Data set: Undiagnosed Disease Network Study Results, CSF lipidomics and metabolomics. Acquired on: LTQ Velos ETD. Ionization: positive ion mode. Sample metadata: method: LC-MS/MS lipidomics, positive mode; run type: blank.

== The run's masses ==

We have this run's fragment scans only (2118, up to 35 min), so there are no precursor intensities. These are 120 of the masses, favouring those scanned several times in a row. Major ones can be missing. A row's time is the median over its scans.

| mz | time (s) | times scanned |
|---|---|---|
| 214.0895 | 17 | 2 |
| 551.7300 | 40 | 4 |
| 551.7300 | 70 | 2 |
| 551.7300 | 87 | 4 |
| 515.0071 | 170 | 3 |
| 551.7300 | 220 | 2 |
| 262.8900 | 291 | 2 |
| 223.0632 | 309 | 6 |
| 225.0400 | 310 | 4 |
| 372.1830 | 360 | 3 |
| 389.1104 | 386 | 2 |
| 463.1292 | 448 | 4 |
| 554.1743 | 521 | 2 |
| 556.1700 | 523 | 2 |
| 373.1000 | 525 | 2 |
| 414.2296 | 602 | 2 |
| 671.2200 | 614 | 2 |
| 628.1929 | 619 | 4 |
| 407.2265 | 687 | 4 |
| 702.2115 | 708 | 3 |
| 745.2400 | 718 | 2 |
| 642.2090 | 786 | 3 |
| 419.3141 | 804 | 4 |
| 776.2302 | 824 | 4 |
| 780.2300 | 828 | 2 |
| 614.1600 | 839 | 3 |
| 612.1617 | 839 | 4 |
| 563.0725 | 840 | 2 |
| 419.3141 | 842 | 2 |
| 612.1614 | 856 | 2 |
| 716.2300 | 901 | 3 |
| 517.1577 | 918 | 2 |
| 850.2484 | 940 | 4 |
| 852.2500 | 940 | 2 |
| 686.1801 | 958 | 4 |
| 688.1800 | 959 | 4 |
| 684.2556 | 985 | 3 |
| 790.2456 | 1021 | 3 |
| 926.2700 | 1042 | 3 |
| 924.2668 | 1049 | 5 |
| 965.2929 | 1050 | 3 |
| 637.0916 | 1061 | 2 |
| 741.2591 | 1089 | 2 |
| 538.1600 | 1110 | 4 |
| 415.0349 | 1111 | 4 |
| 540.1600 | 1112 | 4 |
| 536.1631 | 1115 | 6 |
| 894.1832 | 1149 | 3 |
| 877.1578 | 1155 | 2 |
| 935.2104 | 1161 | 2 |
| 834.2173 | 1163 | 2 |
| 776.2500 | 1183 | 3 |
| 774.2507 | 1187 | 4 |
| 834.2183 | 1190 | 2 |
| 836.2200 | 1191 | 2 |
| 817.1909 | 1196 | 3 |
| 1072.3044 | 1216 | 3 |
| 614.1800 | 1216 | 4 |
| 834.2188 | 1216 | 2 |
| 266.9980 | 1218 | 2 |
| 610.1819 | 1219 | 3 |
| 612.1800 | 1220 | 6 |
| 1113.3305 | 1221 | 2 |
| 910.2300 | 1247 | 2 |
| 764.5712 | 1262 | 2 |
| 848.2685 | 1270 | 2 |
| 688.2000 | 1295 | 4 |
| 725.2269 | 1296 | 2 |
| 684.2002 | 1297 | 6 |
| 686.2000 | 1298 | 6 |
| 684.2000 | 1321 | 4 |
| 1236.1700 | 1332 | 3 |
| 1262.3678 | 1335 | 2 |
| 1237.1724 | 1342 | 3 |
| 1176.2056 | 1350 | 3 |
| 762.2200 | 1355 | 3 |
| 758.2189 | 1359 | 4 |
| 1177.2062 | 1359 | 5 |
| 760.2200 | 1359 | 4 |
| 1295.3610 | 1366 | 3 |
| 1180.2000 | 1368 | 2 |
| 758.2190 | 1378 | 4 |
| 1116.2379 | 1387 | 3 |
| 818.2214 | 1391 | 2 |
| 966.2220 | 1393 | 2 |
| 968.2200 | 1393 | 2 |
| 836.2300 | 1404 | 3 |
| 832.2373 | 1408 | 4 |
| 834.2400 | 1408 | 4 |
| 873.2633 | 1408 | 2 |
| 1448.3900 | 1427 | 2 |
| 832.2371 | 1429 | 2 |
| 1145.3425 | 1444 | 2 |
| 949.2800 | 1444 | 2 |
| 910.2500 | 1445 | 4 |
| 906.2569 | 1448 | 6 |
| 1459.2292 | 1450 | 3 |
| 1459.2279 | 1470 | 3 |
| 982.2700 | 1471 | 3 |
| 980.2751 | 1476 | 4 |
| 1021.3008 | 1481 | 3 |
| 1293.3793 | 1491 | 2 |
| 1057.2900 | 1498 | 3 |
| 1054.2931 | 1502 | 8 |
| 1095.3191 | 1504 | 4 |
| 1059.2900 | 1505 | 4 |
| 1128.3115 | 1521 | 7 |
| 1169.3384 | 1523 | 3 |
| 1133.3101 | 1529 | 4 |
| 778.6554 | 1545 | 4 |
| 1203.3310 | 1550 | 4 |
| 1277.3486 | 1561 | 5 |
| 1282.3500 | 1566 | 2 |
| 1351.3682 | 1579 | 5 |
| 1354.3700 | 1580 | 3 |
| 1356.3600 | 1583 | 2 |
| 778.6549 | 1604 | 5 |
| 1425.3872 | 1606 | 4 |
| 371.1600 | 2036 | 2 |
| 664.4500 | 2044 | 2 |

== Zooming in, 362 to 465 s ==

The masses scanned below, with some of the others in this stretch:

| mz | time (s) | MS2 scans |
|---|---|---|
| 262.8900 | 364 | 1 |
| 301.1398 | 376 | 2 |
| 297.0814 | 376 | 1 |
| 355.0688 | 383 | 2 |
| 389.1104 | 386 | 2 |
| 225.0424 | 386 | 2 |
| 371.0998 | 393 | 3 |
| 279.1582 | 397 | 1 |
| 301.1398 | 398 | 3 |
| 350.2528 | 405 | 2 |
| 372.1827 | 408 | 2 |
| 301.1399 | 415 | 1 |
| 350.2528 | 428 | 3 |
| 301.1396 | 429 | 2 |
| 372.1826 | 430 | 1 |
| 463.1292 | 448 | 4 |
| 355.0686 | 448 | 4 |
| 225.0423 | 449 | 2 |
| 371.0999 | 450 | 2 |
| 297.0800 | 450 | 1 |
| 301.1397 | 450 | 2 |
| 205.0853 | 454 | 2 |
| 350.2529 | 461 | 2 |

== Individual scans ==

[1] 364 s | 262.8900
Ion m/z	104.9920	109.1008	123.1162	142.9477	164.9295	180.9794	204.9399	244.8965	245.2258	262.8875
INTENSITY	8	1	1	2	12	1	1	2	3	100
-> Likely inorganic or metal-containing ion. Confidence 0.80.

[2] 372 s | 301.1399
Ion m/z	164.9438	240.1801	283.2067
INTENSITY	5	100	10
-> Tentative composition C16H22NaO4+. This ion alone may not settle the call.

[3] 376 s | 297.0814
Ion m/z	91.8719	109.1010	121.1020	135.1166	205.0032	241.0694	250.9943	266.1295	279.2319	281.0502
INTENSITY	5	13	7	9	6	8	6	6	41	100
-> Likely siloxane background ion. Confidence 0.95.

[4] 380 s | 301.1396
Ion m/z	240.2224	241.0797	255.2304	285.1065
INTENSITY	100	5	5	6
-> Tentative composition C16H22NaO4+. This ion alone may not settle the call.

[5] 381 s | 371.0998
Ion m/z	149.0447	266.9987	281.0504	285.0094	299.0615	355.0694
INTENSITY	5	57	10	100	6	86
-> Likely siloxane background ion. A better scan would help confirm this. Confidence 0.87.

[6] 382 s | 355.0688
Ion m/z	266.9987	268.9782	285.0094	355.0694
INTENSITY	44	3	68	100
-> Likely siloxane background ion. Confidence 0.95.

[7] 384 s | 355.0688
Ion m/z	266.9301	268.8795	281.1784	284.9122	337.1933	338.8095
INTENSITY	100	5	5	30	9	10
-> Likely siloxane background ion. A better scan would help confirm this. Confidence 0.93.

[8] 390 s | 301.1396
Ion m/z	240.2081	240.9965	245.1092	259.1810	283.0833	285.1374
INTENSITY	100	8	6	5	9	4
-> The ion is C16H22NaO4+. This ion alone may not settle the call.

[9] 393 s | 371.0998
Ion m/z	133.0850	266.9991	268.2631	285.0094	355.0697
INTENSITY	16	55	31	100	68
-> Likely siloxane background ion. Confidence 0.95.

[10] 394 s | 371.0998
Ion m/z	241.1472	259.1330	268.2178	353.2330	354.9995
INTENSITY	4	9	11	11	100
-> Likely siloxane background ion. A better scan would help confirm this. Confidence 0.93.

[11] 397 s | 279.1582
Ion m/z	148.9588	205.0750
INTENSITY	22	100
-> The ion is C16H23O4+. A better scan would help confirm this. Some main peaks are unassigned, so the spectrum may be mixed.

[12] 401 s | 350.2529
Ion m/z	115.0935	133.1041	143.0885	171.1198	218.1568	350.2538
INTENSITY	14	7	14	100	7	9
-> Formula candidates: C21H36NOS+, score 0.59. If right, neutral C21H35NOS, [M+H]+. Assuming C21H36NOS+: fragment formulas: 218.1568 C11H24NOS+, 171.1198 C10H19S+, 143.0885 C8H15S+, 133.1041 C7H17S+. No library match.

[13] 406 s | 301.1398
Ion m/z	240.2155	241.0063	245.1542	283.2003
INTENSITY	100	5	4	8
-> The ion is C16H22NaO4+. This ion alone may not settle the call.

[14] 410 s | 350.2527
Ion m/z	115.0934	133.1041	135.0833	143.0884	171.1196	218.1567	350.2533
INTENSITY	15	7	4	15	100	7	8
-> Formula candidates: C21H36NOS+, score 0.56. If right, neutral C21H35NOS, [M+H]+. Assuming C21H36NOS+: fragment formulas: 218.1567 C11H24NOS+, 171.1196 C10H19S+, 143.0884 C8H15S+, 135.0833 C6H15OS+, 133.1041 C7H17S+. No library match.

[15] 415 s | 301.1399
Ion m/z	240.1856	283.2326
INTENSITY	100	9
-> The ion is C16H22NaO4+. This ion alone may not settle the call.

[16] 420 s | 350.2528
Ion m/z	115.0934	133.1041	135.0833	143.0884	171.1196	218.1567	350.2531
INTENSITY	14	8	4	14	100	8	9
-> Formula candidates: C21H36NOS+, score 0.61. If right, neutral C21H35NOS, [M+H]+. Assuming C21H36NOS+: assigned product ions: 218.1567 C11H24NOS+, 171.1196 C10H19S+, 143.0884 C8H15S+, 135.0833 C6H15OS+, 133.1041 C7H17S+. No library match.

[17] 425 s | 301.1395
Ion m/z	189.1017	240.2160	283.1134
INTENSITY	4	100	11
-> Tentative composition C16H22NaO4+. This ion alone may not settle the call.

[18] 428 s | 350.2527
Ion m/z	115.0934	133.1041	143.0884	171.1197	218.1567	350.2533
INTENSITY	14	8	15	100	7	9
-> Formula candidates: C21H36NOS+, score 0.72. If right, neutral C21H35NOS, [M+H]+. Assuming C21H36NOS+: assigned product ions: 218.1567 C11H24NOS+, 171.1197 C10H19S+, 143.0884 C8H15S+, 133.1041 C7H17S+. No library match.

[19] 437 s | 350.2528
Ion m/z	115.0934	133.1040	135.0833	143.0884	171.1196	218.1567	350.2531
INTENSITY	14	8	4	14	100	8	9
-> Formula candidates: C21H36NOS+, score 0.60. If right, neutral C21H35NOS, [M+H]+. Assuming C21H36NOS+: fragment formulas: 218.1567 C11H24NOS+, 171.1196 C10H19S+, 143.0884 C8H15S+, 135.0833 C6H15OS+, 133.1040 C7H17S+. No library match.

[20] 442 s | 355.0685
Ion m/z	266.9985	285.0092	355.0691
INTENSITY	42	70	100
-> Likely siloxane background ion. Confidence 0.95.

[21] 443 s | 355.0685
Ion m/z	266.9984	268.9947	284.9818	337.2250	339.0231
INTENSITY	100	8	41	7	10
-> Likely siloxane background ion. A better scan would help confirm this. Confidence 0.93.

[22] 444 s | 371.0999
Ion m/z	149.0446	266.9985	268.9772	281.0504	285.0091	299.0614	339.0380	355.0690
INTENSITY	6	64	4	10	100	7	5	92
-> Likely siloxane background ion. A better scan would help confirm this. Confidence 0.93.

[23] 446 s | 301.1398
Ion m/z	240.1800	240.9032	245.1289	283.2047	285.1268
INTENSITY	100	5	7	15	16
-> The ion is C16H22NaO4+. This ion alone may not settle the call.

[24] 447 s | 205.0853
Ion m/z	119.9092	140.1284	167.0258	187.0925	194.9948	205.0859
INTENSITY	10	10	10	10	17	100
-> Tentative composition C12H13O3+. A better scan would help confirm this.

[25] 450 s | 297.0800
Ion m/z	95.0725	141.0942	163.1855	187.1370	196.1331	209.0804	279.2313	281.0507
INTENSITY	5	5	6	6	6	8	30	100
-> Likely siloxane background ion. Confidence 0.95.

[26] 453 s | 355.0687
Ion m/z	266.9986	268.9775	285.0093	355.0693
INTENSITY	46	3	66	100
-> Likely siloxane background ion. Confidence 0.95.

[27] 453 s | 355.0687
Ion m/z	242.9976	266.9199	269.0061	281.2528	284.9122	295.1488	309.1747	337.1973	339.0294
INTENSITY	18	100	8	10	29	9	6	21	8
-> Likely siloxane background ion. A better scan would help confirm this. Confidence 0.93.

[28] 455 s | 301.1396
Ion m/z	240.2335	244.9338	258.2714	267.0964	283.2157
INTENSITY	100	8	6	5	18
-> Tentative composition C16H22NaO4+. A better scan would help confirm this.

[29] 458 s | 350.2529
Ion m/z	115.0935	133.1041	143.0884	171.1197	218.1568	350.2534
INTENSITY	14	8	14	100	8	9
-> Formula candidates: C21H36NOS+, score 0.56. If right, neutral C21H35NOS, [M+H]+. Assuming C21H36NOS+: peaks explained: 218.1568 C11H24NOS+, 171.1197 C10H19S+, 143.0884 C8H15S+, 133.1041 C7H17S+. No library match.

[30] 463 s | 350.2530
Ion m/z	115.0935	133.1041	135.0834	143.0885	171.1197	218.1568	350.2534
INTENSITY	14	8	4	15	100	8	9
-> Formula candidates: C21H36NOS+, score 0.62. If right, neutral C21H35NOS, [M+H]+. Assuming C21H36NOS+: assigned product ions: 218.1568 C11H24NOS+, 171.1197 C10H19S+, 143.0885 C8H15S+, 135.0834 C6H15OS+, 133.1041 C7H17S+. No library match.

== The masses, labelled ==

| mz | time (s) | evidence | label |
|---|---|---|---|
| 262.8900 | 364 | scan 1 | probably an inorganic or metal-containing ion |
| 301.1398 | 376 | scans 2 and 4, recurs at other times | tentatively C16H22NaO4+ (perhaps background, or a peak's tail) |
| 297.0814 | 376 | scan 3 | probably a siloxane background ion |
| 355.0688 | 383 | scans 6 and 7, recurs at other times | probably a siloxane background ion (perhaps background, or a peak's tail) |
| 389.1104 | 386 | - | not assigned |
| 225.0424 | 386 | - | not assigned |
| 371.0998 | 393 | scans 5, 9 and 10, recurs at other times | probably a siloxane background ion (perhaps background, or a peak's tail) |
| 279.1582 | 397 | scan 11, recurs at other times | probably C16H23O4+ (the spectrum may be mixed) (perhaps background, or a peak's tail) |
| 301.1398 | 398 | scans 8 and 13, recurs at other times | probably C16H22NaO4+ (perhaps background, or a peak's tail) |
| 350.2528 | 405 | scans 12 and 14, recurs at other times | not assigned (perhaps background, or a peak's tail) |
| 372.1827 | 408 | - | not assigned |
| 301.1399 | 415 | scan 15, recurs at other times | probably C16H22NaO4+ (perhaps background, or a peak's tail) |
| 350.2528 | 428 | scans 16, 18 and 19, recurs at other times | not assigned (perhaps background, or a peak's tail) |
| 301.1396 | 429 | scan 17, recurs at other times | tentatively C16H22NaO4+ (perhaps background, or a peak's tail) |
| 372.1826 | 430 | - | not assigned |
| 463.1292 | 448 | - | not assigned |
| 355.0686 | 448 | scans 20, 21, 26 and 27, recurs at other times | probably a siloxane background ion (perhaps background, or a peak's tail) |
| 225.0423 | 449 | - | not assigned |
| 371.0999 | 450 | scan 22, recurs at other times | probably a siloxane background ion (perhaps background, or a peak's tail) |
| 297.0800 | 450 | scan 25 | probably a siloxane background ion |
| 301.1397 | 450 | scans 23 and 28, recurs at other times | probably C16H22NaO4+ (perhaps background, or a peak's tail) |
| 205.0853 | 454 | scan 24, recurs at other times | tentatively C12H13O3+ (perhaps background, or a peak's tail) |
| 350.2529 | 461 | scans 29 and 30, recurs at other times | not assigned (perhaps background, or a peak's tail) |